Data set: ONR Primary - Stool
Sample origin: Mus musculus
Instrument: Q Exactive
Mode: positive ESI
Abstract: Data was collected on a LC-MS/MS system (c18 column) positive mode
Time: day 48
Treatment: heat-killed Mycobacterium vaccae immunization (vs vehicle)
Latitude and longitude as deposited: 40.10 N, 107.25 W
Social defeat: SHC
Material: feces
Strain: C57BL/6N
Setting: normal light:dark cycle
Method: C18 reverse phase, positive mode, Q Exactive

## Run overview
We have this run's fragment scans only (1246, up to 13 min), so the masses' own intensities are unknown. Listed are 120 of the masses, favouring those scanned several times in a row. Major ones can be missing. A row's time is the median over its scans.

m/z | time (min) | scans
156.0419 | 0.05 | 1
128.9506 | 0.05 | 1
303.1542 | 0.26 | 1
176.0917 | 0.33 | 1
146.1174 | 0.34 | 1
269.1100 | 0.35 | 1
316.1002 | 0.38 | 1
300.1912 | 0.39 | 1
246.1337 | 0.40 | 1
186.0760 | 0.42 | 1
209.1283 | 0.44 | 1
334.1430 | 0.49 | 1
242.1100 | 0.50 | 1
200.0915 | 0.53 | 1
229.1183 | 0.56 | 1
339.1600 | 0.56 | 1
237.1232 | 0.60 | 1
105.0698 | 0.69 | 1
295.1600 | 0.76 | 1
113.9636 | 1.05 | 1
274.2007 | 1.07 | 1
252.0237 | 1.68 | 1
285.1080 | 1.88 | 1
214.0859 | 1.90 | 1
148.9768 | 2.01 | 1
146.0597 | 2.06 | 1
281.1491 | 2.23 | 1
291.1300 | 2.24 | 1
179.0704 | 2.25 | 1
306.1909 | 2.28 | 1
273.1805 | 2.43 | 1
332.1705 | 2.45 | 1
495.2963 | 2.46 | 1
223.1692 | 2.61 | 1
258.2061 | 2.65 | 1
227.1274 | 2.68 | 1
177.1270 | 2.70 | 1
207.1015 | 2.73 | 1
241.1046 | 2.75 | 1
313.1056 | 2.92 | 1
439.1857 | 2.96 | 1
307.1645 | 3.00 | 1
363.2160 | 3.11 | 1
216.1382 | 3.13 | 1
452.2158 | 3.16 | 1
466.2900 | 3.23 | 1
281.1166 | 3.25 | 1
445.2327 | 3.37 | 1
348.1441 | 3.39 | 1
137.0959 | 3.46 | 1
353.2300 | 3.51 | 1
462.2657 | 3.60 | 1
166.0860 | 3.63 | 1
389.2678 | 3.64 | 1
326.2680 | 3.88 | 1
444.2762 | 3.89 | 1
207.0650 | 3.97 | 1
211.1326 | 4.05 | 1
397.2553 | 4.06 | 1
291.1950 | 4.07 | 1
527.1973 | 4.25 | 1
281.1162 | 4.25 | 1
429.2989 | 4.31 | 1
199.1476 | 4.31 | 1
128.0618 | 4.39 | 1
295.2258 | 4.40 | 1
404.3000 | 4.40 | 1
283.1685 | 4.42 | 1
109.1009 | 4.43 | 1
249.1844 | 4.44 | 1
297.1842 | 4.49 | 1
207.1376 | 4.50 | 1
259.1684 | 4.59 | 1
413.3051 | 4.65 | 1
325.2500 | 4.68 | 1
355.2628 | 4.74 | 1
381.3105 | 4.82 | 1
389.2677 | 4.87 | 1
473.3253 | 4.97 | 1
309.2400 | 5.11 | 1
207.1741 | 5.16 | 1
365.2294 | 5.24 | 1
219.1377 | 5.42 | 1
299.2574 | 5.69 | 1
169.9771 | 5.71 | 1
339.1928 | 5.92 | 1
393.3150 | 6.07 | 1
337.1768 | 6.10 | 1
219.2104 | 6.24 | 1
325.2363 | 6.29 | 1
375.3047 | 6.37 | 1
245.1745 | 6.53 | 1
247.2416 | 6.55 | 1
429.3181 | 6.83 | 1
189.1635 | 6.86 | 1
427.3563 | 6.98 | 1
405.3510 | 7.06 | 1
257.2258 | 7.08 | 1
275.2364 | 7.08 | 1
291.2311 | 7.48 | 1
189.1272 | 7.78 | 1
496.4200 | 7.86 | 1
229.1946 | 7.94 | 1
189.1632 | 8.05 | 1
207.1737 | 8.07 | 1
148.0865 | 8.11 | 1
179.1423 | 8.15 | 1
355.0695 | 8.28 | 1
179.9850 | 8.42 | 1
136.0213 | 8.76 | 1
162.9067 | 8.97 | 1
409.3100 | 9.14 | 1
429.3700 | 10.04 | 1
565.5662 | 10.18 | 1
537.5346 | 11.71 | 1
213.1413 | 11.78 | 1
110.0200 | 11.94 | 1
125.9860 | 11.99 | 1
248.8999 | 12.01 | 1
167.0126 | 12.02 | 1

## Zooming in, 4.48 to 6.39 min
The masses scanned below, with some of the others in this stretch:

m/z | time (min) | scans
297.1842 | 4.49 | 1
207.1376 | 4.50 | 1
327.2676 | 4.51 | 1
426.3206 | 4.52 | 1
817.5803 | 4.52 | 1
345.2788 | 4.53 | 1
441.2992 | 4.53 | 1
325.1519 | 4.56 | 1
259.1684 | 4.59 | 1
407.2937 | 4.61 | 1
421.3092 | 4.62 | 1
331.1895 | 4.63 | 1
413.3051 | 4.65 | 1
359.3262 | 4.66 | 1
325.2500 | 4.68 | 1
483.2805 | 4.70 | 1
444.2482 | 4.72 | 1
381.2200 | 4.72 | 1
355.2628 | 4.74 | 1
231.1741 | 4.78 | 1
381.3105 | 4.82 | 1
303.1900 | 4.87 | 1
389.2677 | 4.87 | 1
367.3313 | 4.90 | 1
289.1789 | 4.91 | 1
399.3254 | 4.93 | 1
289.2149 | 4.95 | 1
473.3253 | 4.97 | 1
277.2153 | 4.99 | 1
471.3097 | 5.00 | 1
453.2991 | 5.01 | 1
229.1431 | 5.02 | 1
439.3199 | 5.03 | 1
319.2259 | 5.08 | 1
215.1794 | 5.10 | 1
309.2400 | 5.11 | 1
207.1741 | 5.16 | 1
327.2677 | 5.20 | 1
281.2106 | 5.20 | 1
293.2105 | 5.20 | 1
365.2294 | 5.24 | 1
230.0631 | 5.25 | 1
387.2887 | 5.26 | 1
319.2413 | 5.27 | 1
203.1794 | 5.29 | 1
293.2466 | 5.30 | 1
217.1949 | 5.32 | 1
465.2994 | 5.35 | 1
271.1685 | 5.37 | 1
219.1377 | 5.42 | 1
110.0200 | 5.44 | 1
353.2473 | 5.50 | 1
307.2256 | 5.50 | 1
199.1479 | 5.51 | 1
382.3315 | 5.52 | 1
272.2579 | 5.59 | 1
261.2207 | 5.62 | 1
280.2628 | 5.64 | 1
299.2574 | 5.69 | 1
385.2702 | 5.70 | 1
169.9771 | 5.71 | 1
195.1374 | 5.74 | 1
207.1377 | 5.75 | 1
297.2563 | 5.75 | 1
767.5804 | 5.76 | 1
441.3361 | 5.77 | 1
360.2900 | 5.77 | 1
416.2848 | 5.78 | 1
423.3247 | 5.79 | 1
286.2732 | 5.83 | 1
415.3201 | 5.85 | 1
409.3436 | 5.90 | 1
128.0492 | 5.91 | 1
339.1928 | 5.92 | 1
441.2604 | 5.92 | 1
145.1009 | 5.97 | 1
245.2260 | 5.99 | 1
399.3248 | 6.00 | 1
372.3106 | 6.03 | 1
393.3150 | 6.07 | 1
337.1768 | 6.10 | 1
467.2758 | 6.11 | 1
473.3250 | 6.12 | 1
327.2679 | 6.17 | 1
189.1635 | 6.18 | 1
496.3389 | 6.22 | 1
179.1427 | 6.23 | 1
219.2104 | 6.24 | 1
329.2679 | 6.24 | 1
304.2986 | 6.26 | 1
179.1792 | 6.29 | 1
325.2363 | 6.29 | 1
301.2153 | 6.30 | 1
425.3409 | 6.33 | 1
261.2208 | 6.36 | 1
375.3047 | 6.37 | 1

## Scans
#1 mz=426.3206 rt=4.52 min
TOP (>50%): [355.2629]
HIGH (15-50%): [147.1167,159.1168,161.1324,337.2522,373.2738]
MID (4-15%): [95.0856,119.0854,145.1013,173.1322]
[M+NH4]+ of C24H40O5, probably Muricholic acid, CC(CCC(=O)O)C1CCC2C3C(O)C(O)C4CC(O)CCC4(C)C3CCC12C. Likely class: Steroids and steroid derivatives.
Annotated peaks: m/z 373.2738 C24H37O3+ | m/z 355.2629 C24H35O2+ | m/z 337.2522 C24H33O+ | m/z 173.1322 C13H17+ | m/z 161.1324 C12H17+ | m/z 159.1168 C12H15+ | m/z 147.1167 C11H15+ | m/z 145.1013 C11H13+ | m/z 119.0854 C9H11+ | m/z 95.0856 C7H11+
Candidates for C24H40O5 [M+NH4]+, with the chance of each: 73% Muricholic acid, CC(CCC(=O)O)C1CCC2C3C(O)C(O)C4CC(O)CCC4(C)C3CCC12C | 5% CC(CCC(=O)O)C1CCC2C3C(O)CC4CC(O)CCC4(C)C3C(O)CC12C | 22% other

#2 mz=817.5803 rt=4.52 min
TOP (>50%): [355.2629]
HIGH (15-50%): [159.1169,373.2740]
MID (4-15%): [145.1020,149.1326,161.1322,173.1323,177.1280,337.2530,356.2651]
Appears at about the same time as scan 1, and the two masses fit one molecule, C24H40O5, as [M+NH4]+ there and [2M+H]+ here. The ion is then C48H81O10+.
Annotated peaks: m/z 373.2740 C24H37O3+ | m/z 355.2629 C24H35O2+ | m/z 337.2530 C24H33O+ | m/z 177.1280 C12H17O+ | m/z 173.1323 C13H17+ | m/z 161.1322 C12H17+ | m/z 159.1169 C12H15+ | m/z 149.1326 C11H17+ | m/z 145.1020 C11H13+

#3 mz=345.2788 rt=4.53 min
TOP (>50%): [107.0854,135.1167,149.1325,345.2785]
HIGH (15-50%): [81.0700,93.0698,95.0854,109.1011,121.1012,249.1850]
The ion is C23H37O2+. Likely class: Steroids and steroid derivatives.
Annotated peaks: m/z 345.2785 C23H37O2+ (precursor) | m/z 249.1850 C16H25O2+ | m/z 149.1325 C11H17+ | m/z 135.1167 C10H15+ | m/z 121.1012 C9H13+ | m/z 109.1011 C8H13+ | m/z 107.0854 C8H11+ | m/z 95.0854 C7H11+ | m/z 93.0698 C7H9+ | m/z 81.0700 C6H9+
Candidates, with the chance of each: 13% CC(CCC(=O)O)C1CCC2C1CCC1C2CCC2CC(O)CCC21C as [M+H-H2O]+ | 9% CC(CCC(=O)O)C1CCC2C3CCC4CC(O)CCC4C3CCC12C as [M+H-H2O]+ | 3% Cardanolide, CC12CCCCC1CCC1C2CCC2(C)C(C3COC(=O)C3)CCC12 as [M+H]+ | 75% other

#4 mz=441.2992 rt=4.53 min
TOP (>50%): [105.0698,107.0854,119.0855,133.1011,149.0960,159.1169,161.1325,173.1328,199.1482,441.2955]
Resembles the [M+H-H2O]+ spectrum of Asiatic Acid (CC1CCC2(C(=O)O)CCC3(C)C(=CCC4C5(C)CC(O)C(O)C(C)(CO)C5CCC43C)C2C1C, m/z 471.3469); the precursor differs by -C2H6. Ion formula C28H41O4+. The scaffold is a hypothesis.
Annotated peaks: m/z 441.2955 C28H41O4+ (precursor) | m/z 199.1482 C15H19+ | m/z 173.1328 C13H17+ | m/z 161.1325 C12H17+ | m/z 159.1169 C12H15+ | m/z 133.1011 C10H13+ | m/z 119.0855 C9H11+ | m/z 107.0854 C8H11+ | m/z 105.0698 C8H9+

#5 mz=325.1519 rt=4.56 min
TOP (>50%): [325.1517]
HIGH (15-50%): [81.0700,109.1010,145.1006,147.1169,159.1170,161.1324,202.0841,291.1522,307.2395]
The ion is C17H22N2NaO3+. Likely class: Tetrapyrroles and derivatives. This ion alone may not settle the call.
Annotated peaks: m/z 325.1517 C17H22N2NaO3+ (precursor) | m/z 202.0841 C10H13NNaO2+ | m/z 161.1324 C12H17+ | m/z 159.1170 C12H15+ | m/z 147.1169 C11H15+ | m/z 145.1006 C11H13+ | m/z 109.1010 C8H13+ | m/z 81.0700 C6H9+

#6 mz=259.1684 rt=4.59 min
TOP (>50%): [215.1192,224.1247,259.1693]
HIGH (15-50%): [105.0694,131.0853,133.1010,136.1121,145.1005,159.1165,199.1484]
Ion formula probably C17H23O2+.
Annotated peaks: m/z 259.1693 C17H23O2+ (precursor) | m/z 199.1484 C15H19+ | m/z 159.1165 C12H15+ | m/z 145.1005 C11H13+ | m/z 133.1010 C10H13+ | m/z 131.0853 C10H11+ | m/z 105.0694 C8H9+

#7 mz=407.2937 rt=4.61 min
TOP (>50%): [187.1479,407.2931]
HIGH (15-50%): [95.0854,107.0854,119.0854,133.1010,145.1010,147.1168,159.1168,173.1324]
Ion formula probably C28H39O2+. This ion alone may not settle the call.
Annotated peaks: m/z 407.2931 C28H39O2+ (precursor) | m/z 187.1479 C14H19+ | m/z 173.1324 C13H17+ | m/z 159.1168 C12H15+ | m/z 147.1168 C11H15+ | m/z 145.1010 C11H13+ | m/z 133.1010 C10H13+ | m/z 119.0854 C9H11+ | m/z 107.0854 C8H11+ | m/z 95.0854 C7H11+

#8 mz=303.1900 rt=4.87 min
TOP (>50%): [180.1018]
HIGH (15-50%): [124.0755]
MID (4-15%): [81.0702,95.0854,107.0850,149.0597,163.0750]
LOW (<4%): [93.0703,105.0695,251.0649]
By mass alone: 124.0755 C7H10NO+, 95.0854 C7H11+, 81.0702 C6H9+.

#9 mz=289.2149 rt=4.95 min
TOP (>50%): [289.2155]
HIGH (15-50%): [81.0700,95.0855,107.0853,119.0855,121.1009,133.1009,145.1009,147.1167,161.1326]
The ion is C19H29O2+.
Annotated peaks: m/z 289.2155 C19H29O2+ (precursor) | m/z 161.1326 C12H17+ | m/z 147.1167 C11H15+ | m/z 145.1009 C11H13+ | m/z 133.1009 C10H13+ | m/z 121.1009 C9H13+ | m/z 119.0855 C9H11+ | m/z 107.0853 C8H11+ | m/z 95.0855 C7H11+ | m/z 81.0700 C6H9+

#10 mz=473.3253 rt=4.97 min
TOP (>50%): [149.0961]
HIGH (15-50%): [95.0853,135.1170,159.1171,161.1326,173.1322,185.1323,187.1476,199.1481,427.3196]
Level 3: related to the [M+H-H2O]+ ion of Asiatic Acid, CC1CCC2(C(=O)O)CCC3(C)C(=CCC4C5(C)CC(O)C(O)C(C)(CO)C5CCC43C)C2C1C, with +O -CH2 (+1.9793 Da). Ion formula C29H45O5+. The scaffold is a hypothesis.
Annotated peaks: m/z 427.3196 C28H43O3+ | m/z 199.1481 C15H19+ | m/z 187.1476 C14H19+ | m/z 173.1322 C13H17+ | m/z 161.1326 C12H17+ | m/z 159.1171 C12H15+ | m/z 149.0961 C10H13O+ | m/z 135.1170 C10H15+ | m/z 95.0853 C7H11+

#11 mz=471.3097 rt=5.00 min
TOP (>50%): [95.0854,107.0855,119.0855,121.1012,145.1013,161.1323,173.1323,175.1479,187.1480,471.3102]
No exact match. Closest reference: Arjungenin, CC1(C)CCC2(C(=O)O)CCC3(C)C(=CCC4C5(C)CC(O)C(O)C(C)(CO)C5CCC43C)C2C1O ([M+H-H2O]+ 487.3418), shifted by -16.0313 (-CH4). That gives C29H43O5+. The formula is firmer than the structure.
Annotated peaks: m/z 471.3102 C29H43O5+ (precursor) | m/z 187.1480 C14H19+ | m/z 175.1479 C13H19+ | m/z 173.1323 C13H17+ | m/z 161.1323 C12H17+ | m/z 145.1013 C11H13+ | m/z 121.1012 C9H13+ | m/z 119.0855 C9H11+ | m/z 107.0855 C8H11+ | m/z 95.0854 C7H11+

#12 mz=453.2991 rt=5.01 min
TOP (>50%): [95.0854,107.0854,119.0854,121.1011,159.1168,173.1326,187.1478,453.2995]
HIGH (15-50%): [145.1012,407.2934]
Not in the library, but it fragments like a known compound (CC1(C(=O)O)CCC2(C)CCC3(C)C(=C2C1)CC(=O)C1C2(C)CCC(=O)C(C)(C)C2CCC13C) offset by -16.0313 = -CH4. Formula C29H40O4, [M+H]+. The scaffold is a hypothesis.
Annotated peaks: m/z 453.2995 C29H41O4+ (precursor) | m/z 407.2934 C28H39O2+ | m/z 187.1478 C14H19+ | m/z 173.1326 C13H17+ | m/z 159.1168 C12H15+ | m/z 145.1012 C11H13+ | m/z 121.1011 C9H13+ | m/z 119.0854 C9H11+ | m/z 107.0854 C8H11+ | m/z 95.0854 C7H11+

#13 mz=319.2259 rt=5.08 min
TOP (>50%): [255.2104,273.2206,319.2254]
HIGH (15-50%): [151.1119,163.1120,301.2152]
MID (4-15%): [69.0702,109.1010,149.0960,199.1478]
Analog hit: 7-hydroxy-1,4a-dimethyl-9-oxo-7-propan-2-yl-2,3,4,4b,5,6,10,10a-octahydrophenanthrene-1-carboxylic acid | CC(C)C1(O)C=C2C(=O)CC3C(C)(C(=O)O)CCCC3(C)C2CC1 | [M+H-H2O]+ | delta +2.0157 | +H2. That gives C20H31O3+. Likely change: two more hydrogens (a reduced form). The scaffold is a hypothesis.
Annotated peaks: m/z 319.2254 C20H31O3+ (precursor) | m/z 301.2152 C20H29O2+ | m/z 273.2206 C19H29O+ | m/z 255.2104 C19H27+ | m/z 199.1478 C15H19+ | m/z 163.1120 C11H15O+ | m/z 151.1119 C10H15O+ | m/z 149.0960 C10H13O+ | m/z 109.1010 C8H13+

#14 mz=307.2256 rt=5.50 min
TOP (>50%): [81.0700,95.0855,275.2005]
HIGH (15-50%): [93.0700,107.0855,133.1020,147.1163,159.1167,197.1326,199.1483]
The ion is C19H31O3+.
Annotated peaks: m/z 275.2005 C18H27O2+ | m/z 159.1167 C12H15+ | m/z 147.1163 C11H15+ | m/z 133.1020 C10H13+ | m/z 107.0855 C8H11+ | m/z 95.0855 C7H11+ | m/z 93.0700 C7H9+ | m/z 81.0700 C6H9+
Candidates for C19H30O3 [M+H]+, with the chance of each: 7% COC1CC2C(CCC3C2CCC2(C)C(=O)CCC32)CC1O | 6% Oxandrolone, CC12COC(=O)CC1CCC1C2CCC2(C)C1CCC2(C)O | 3% CC12CC(O)C3C(CCC4CC(O)CCC43C)C1CCC2=O | 84% other

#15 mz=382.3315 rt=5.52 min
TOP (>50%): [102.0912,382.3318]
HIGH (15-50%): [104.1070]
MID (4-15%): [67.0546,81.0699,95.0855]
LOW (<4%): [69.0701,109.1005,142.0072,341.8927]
The ion is C23H44NO3+. Likely class: Fatty Acyls.
Annotated peaks: m/z 382.3318 C23H44NO3+ (precursor) | m/z 109.1005 C8H13+ | m/z 104.1070 C5H14NO+ | m/z 102.0912 C5H12NO+ | m/z 95.0855 C7H11+ | m/z 81.0699 C6H9+ | m/z 69.0701 C5H9+ | m/z 67.0546 C5H7+

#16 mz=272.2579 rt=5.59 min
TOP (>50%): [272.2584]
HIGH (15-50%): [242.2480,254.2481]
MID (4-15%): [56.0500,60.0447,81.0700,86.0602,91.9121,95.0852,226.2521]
The ion is C16H34NO2+.
Annotated peaks: m/z 272.2584 C16H34NO2+ (precursor) | m/z 254.2481 C16H32NO+ | m/z 242.2480 C15H32NO+ | m/z 226.2521 C15H32N+ | m/z 95.0852 C7H11+ | m/z 86.0602 C4H8NO+ | m/z 81.0700 C6H9+ | m/z 60.0447 C2H6NO+ | m/z 56.0500 C3H6N+

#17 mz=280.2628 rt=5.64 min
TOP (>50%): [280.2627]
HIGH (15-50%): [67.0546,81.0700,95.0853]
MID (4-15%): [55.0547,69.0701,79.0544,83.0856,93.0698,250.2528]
The ion is C18H34NO+.
Annotated peaks: m/z 280.2627 C18H34NO+ (precursor) | m/z 250.2528 C17H32N+ | m/z 95.0853 C7H11+ | m/z 93.0698 C7H9+ | m/z 83.0856 C6H11+ | m/z 81.0700 C6H9+ | m/z 79.0544 C6H7+ | m/z 69.0701 C5H9+ | m/z 67.0546 C5H7+ | m/z 55.0547 C4H7+

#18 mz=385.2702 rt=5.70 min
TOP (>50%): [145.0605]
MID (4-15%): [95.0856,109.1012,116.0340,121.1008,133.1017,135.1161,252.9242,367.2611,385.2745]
The ion is C20H37N2O5+.
Annotated peaks: m/z 145.0605 C5H9N2O3+ | m/z 135.1161 C10H15+ | m/z 133.1017 C10H13+ | m/z 121.1008 C9H13+ | m/z 116.0340 C4H6NO3+ | m/z 109.1012 C8H13+ | m/z 95.0856 C7H11+

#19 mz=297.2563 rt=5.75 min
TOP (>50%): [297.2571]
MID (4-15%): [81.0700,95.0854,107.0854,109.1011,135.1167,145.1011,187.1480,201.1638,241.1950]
The ion is C22H33+.
Annotated peaks: m/z 297.2571 C22H33+ (precursor) | m/z 241.1950 C18H25+ | m/z 201.1638 C15H21+ | m/z 187.1480 C14H19+ | m/z 145.1011 C11H13+ | m/z 135.1167 C10H15+ | m/z 109.1011 C8H13+ | m/z 107.0854 C8H11+ | m/z 95.0854 C7H11+ | m/z 81.0700 C6H9+

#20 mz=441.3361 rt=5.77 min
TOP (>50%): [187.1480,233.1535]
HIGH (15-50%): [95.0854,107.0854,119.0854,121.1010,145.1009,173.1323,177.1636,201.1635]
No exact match. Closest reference: 3-Hydroxy-11-ursen-28,13-olide, CC1CCC23CCC4(C)C5(C)CCC6C(C)(C)C(O)CCC6(C)C5C=CC4(OC2=O)C3C1C ([M+H]+ 455.3520), shifted by -14.0157 (-CH2). Formula C29H44O3, [M+H]+. The scaffold is a hypothesis.
Annotated peaks: m/z 233.1535 C15H21O2+ | m/z 201.1635 C15H21+ | m/z 187.1480 C14H19+ | m/z 177.1636 C13H21+ | m/z 173.1323 C13H17+ | m/z 145.1009 C11H13+ | m/z 121.1010 C9H13+ | m/z 119.0854 C9H11+ | m/z 107.0854 C8H11+ | m/z 95.0854 C7H11+

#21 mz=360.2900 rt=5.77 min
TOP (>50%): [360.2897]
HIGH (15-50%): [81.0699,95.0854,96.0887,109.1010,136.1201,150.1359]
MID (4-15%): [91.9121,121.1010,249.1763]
By mass alone: 121.1010 C9H13+, 109.1010 C8H13+, 95.0854 C7H11+, 81.0699 C6H9+.

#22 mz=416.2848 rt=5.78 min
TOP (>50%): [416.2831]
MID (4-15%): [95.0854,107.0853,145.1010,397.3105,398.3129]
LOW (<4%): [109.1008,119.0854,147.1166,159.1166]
By mass alone: 159.1166 C12H15+, 147.1166 C11H15+, 145.1010 C11H13+, 119.0854 C9H11+, 109.1008 C8H13+, 107.0853 C8H11+, 95.0854 C7H11+.

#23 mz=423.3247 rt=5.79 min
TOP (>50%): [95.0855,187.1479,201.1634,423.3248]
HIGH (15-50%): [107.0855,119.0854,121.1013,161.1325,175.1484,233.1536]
Appears at about the same time as scan 20, and together they fit one molecule, C29H44O3, as [M+H]+ there and [M+H-H2O]+ here. So this ion is probably C29H43O2+.
Annotated peaks: m/z 423.3248 C29H43O2+ (precursor) | m/z 233.1536 C15H21O2+ | m/z 201.1634 C15H21+ | m/z 187.1479 C14H19+ | m/z 175.1484 C13H19+ | m/z 161.1325 C12H17+ | m/z 121.1013 C9H13+ | m/z 119.0854 C9H11+ | m/z 107.0855 C8H11+ | m/z 95.0855 C7H11+

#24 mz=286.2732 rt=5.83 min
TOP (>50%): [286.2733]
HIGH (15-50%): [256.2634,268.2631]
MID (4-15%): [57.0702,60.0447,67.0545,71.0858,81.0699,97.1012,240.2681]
Likely formula C17H35NO2 ([M+H]+, ion C17H36NO2+).
Annotated peaks: m/z 286.2733 C17H36NO2+ (precursor) | m/z 268.2631 C17H34NO+ | m/z 256.2634 C16H34NO+ | m/z 240.2681 C16H34N+ | m/z 97.1012 C7H13+ | m/z 81.0699 C6H9+ | m/z 71.0858 C5H11+ | m/z 67.0545 C5H7+ | m/z 60.0447 C2H6NO+ | m/z 57.0702 C4H9+
Candidates for C17H35NO2 [M+H]+, with the chance of each: 14% 3-dehydro-15-methylhexadecasphinganine, CC(C)CCCCCCCCCCCC(=O)C(N)CO | 4% 2-amino-1-hydroxyheptadecan-3-one, CCCCCCCCCCCCCCC(=O)C(N)CO | 82% other

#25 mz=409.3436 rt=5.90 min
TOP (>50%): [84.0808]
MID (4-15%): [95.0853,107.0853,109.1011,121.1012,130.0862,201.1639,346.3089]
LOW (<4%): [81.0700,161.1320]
Likely formula C24H44N2O3 ([M+H]+, ion C24H45N2O3+). Likely class: Carboxylic acids and derivatives.
Annotated peaks: m/z 346.3089 C23H40NO+ | m/z 201.1639 C15H21+ | m/z 130.0862 C6H12NO2+ | m/z 121.1012 C9H13+ | m/z 109.1011 C8H13+ | m/z 107.0853 C8H11+ | m/z 95.0853 C7H11+ | m/z 84.0808 C5H10N+

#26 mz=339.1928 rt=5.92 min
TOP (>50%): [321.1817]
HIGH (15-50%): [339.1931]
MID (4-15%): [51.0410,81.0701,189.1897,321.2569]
Likely formula C20H28O3 ([M+Na]+, ion C20H28NaO3+).
Annotated peaks: m/z 339.1931 C20H28NaO3+ (precursor) | m/z 321.1817 C20H26NaO2+ | m/z 81.0701 C6H9+
Candidates for C20H28O3 [M+Na]+, with the chance of each: 48% CC(C)(O)c1ccc2c(c1)CCC1C(C)(C(=O)O)CCCC21C | 8% CC(C)c1ccc2c(c1)C(O)CC1C(C)(C(=O)O)CCCC21C | 3% Hypargenin b, CC(C)(O)c1cc2c(cc1O)C1(C)CCCC(C)(C)C1CC2=O | 41% other

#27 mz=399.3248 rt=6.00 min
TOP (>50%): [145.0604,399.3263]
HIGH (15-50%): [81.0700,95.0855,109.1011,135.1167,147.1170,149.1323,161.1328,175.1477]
The ion is C27H43O2+. Likely class: Steroids and steroid derivatives.
Annotated peaks: m/z 399.3263 C27H43O2+ (precursor) | m/z 175.1477 C13H19+ | m/z 161.1328 C12H17+ | m/z 149.1323 C11H17+ | m/z 147.1170 C11H15+ | m/z 135.1167 C10H15+ | m/z 109.1011 C8H13+ | m/z 95.0855 C7H11+ | m/z 81.0700 C6H9+
Candidates, with the chance of each: 11% 3beta,7beta-Dihydroxy-5beta-cholestan-26-oic acid, CC(CCCC(C)C1CCC2C3C(O)CC4CC(O)CCC4(C)C3CCC12C)C(=O)O as [M+H-2H2O]+ | 10% 3-hydroxy-5-cholestenoic acid, CC(CCCC(C)C1CCC2C3CC=C4CC(O)CCC4(C)C3CCC12C)C(=O)O as [M+H-H2O]+ | 79% other

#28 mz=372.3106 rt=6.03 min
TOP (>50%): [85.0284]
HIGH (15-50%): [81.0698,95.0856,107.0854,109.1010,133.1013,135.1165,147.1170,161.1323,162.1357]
The ion is C21H42NO4+.
Annotated peaks: m/z 161.1323 C12H17+ | m/z 147.1170 C11H15+ | m/z 135.1165 C10H15+ | m/z 133.1013 C10H13+ | m/z 109.1010 C8H13+ | m/z 107.0854 C8H11+ | m/z 95.0856 C7H11+ | m/z 85.0284 C4H5O2+ | m/z 81.0698 C6H9+

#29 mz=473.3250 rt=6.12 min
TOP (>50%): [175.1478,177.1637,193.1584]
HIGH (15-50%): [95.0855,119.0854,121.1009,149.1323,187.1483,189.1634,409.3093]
Likely formula C29H44O5 ([M+H]+, ion C29H45O5+).
Annotated peaks: m/z 409.3093 C28H41O2+ | m/z 193.1584 C13H21O+ | m/z 189.1634 C14H21+ | m/z 187.1483 C14H19+ | m/z 177.1637 C13H21+ | m/z 175.1478 C13H19+ | m/z 149.1323 C11H17+ | m/z 121.1009 C9H13+ | m/z 119.0854 C9H11+ | m/z 95.0855 C7H11+

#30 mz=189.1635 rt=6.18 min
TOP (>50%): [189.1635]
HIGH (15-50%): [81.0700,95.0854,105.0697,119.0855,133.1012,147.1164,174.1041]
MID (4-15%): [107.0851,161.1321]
The ion is C14H21+.
Annotated peaks: m/z 189.1635 C14H21+ (precursor) | m/z 161.1321 C12H17+ | m/z 147.1164 C11H15+ | m/z 133.1012 C10H13+ | m/z 119.0855 C9H11+ | m/z 107.0851 C8H11+ | m/z 105.0697 C8H9+ | m/z 95.0854 C7H11+ | m/z 81.0700 C6H9+
Candidates for C14H22O [M+H-H2O]+, with the chance of each: 8% C=C(C)C1CCC2(C)CCC(O)C=C2C1 | 3% CC1=CC2(C=CC(C)O2)C(C(C)C)CC1 | 3% 7,7-dimethyl-6-methylidenetricyclo[6.2.1.01,5]undecan-3-ol, C=C1C2CC(O)CC23CCC(C3)C1(C)C | 86% other

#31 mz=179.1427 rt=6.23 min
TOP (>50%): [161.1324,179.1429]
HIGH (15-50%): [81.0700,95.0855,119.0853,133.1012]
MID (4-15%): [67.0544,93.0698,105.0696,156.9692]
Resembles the [M+H-2H2O]+ spectrum of 12-Hydroxy lauric acid (O=C(O)CCCCCCCCCCCO, m/z 181.1587); the precursor differs by -H2. Ion formula C12H19O+. The link is tentative.
Annotated peaks: m/z 179.1429 C12H19O+ (precursor) | m/z 161.1324 C12H17+ | m/z 133.1012 C10H13+ | m/z 119.0853 C9H11+ | m/z 105.0696 C8H9+ | m/z 95.0855 C7H11+ | m/z 93.0698 C7H9+ | m/z 81.0700 C6H9+ | m/z 67.0544 C5H7+

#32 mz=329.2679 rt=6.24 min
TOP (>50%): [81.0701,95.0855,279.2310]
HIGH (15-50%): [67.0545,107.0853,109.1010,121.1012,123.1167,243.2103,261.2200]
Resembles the [M+H-H2O]+ spectrum of FA 18:1;O methyl ester (m/z 295.2632); the precursor differs by +H2O2. That gives C19H37O4+. Treat the relationship as a lead only.
Annotated peaks: m/z 279.2310 C18H31O2+ | m/z 123.1167 C9H15+ | m/z 121.1012 C9H13+ | m/z 109.1010 C8H13+ | m/z 107.0853 C8H11+ | m/z 95.0855 C7H11+ | m/z 81.0701 C6H9+ | m/z 67.0545 C5H7+

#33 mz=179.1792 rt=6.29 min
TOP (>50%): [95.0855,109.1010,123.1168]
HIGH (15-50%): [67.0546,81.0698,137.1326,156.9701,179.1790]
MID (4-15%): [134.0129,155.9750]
The ion is C13H23+.
Annotated peaks: m/z 179.1790 C13H23+ (precursor) | m/z 137.1326 C10H17+ | m/z 123.1168 C9H15+ | m/z 109.1010 C8H13+ | m/z 95.0855 C7H11+ | m/z 81.0698 C6H9+ | m/z 67.0546 C5H7+

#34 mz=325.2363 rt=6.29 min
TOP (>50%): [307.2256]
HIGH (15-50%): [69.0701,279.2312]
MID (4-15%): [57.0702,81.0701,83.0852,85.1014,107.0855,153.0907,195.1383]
Likely formula C19H32O4 ([M+H]+, ion C19H33O4+).
Annotated peaks: m/z 307.2256 C19H31O3+ | m/z 279.2312 C18H31O2+ | m/z 195.1383 C12H19O2+ | m/z 153.0907 C9H13O2+ | m/z 107.0855 C8H11+ | m/z 85.1014 C6H13+ | m/z 83.0852 C6H11+ | m/z 81.0701 C6H9+ | m/z 69.0701 C5H9+ | m/z 57.0702 C4H9+

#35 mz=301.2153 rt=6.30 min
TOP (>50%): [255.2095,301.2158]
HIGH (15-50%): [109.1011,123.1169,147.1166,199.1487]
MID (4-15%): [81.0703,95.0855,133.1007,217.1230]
The ion is C20H29O2+.
Annotated peaks: m/z 301.2158 C20H29O2+ (precursor) | m/z 255.2095 C19H27+ | m/z 217.1230 C14H17O2+ | m/z 199.1487 C15H19+ | m/z 147.1166 C11H15+ | m/z 133.1007 C10H13+ | m/z 123.1169 C9H15+ | m/z 109.1011 C8H13+ | m/z 95.0855 C7H11+ | m/z 81.0703 C6H9+
Candidates for C20H28O2 [M+H]+, with the chance of each: 12% Grandiflorenic acid, C=C1CC23CCC4C(C)(C(=O)O)CCCC4(C)C2=CCC1C3 | 12% C=C(C)C1=CC2=CCC3C(C)(C(=O)O)CCCC3(C)C2CC1 | 7% C=CC1=C2C=CC3C(C)(C(=O)O)CCCC3(C)C2CCC1C | 3% C=C1CC2C1CC=C1C2CCC2C(C)(C(=O)O)CCCC12C | 66% other

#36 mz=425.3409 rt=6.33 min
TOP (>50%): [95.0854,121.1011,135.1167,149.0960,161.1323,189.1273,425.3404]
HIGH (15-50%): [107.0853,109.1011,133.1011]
The ion is C29H45O2+.
Annotated peaks: m/z 425.3404 C29H45O2+ (precursor) | m/z 189.1273 C13H17O+ | m/z 161.1323 C12H17+ | m/z 149.0960 C10H13O+ | m/z 135.1167 C10H15+ | m/z 133.1011 C10H13+ | m/z 121.1011 C9H13+ | m/z 109.1011 C8H13+ | m/z 107.0853 C8H11+ | m/z 95.0854 C7H11+

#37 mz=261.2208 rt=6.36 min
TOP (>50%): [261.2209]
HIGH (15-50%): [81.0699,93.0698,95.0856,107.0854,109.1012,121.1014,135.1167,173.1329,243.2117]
The ion is C18H29O+.
Annotated peaks: m/z 261.2209 C18H29O+ (precursor) | m/z 173.1329 C13H17+ | m/z 135.1167 C10H15+ | m/z 121.1014 C9H13+ | m/z 109.1012 C8H13+ | m/z 107.0854 C8H11+ | m/z 95.0856 C7H11+ | m/z 93.0698 C7H9+ | m/z 81.0699 C6H9+

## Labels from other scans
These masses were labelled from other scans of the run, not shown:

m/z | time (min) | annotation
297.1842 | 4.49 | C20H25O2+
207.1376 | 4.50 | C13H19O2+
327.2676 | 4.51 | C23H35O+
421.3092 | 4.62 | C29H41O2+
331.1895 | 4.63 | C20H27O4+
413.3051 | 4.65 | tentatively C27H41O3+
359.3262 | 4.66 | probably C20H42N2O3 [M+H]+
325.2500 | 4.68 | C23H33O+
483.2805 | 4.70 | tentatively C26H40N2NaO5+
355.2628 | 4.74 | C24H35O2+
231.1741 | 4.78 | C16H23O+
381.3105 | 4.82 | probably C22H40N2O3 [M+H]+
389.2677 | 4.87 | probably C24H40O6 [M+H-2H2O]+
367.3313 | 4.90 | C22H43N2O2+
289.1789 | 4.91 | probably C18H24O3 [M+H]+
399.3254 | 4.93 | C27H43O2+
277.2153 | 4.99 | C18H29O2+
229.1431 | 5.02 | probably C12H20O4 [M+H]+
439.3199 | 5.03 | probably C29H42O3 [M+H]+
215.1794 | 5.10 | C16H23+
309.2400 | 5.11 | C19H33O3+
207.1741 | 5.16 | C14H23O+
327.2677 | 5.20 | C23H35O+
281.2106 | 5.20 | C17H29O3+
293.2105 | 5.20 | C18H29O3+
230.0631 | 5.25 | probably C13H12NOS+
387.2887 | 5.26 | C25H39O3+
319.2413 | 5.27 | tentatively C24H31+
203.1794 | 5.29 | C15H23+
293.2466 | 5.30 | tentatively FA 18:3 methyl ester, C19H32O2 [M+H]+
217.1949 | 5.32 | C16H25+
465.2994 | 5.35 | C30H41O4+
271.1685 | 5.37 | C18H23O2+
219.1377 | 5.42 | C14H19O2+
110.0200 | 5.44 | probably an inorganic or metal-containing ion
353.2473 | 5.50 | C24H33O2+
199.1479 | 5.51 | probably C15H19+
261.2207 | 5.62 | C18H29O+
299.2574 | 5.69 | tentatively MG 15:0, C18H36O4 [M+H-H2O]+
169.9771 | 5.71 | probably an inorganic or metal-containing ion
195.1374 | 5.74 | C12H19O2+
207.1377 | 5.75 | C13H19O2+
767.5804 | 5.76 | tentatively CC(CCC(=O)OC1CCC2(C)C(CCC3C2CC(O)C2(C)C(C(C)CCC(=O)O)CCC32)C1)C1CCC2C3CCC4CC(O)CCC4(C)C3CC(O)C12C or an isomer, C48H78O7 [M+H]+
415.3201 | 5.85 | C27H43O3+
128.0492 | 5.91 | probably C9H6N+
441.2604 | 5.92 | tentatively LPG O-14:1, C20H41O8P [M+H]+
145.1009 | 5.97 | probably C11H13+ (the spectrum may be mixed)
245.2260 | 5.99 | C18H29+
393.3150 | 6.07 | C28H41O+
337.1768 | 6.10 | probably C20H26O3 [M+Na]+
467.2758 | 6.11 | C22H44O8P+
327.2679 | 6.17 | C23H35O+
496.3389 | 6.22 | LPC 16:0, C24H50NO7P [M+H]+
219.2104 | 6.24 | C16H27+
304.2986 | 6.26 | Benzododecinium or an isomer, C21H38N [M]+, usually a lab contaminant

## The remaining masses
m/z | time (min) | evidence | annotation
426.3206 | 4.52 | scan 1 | likely Muricholic acid, C24H40O5 [M+NH4]+
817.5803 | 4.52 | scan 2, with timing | probably [2M+H]+ of the molecule that gives 426.3206 (likely Muricholic acid)
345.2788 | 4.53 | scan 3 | C23H37O2+
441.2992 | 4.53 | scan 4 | C28H41O4+
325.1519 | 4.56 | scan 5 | probably C17H22N2NaO3+
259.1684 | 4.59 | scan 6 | tentatively C17H23O2+
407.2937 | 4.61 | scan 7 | tentatively C28H39O2+
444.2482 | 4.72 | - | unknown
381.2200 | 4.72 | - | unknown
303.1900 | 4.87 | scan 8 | unknown
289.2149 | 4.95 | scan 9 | C19H29O2+
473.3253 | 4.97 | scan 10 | C29H45O5+
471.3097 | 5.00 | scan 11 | C29H43O5+
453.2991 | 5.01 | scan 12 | probably C29H40O4 [M+H]+
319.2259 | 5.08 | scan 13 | C20H31O3+
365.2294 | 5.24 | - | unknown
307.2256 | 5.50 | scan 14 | C19H31O3+
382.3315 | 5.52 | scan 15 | C23H44NO3+
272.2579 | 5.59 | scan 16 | C16H34NO2+
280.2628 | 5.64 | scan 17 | C18H34NO+
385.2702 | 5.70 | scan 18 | C20H37N2O5+
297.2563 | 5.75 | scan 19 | C22H33+
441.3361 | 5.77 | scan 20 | probably C29H44O3 [M+H]+
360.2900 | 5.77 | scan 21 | unknown
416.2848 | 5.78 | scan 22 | unknown
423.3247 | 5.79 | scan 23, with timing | probably [M+H-H2O]+ of the molecule that gives 441.3361 (C29H44O3)
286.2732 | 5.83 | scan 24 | probably C17H35NO2 [M+H]+
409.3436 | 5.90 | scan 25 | probably C24H44N2O3 [M+H]+
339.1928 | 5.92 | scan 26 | probably C20H28O3 [M+Na]+
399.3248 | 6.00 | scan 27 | C27H43O2+
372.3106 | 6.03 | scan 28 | C21H42NO4+
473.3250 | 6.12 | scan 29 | probably C29H44O5 [M+H]+
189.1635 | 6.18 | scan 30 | C14H21+
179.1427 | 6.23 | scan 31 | C12H19O+
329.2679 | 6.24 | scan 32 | C19H37O4+
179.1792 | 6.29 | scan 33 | C13H23+
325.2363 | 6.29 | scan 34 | probably C19H32O4 [M+H]+
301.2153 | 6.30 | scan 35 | C20H29O2+
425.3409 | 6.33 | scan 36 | C29H45O2+
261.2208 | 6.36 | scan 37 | C18H29O+
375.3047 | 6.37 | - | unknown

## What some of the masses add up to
- At 4.52 min, 2 masses probably come from one molecule, likely Muricholic acid (C24H40O5): 426.3206 [M+NH4]+ and 817.5803 [2M+H]+.
- At 5.77 min, 2 masses probably come from one molecule, C29H44O3: 441.3361 [M+H]+ and 423.3247 [M+H-H2O]+.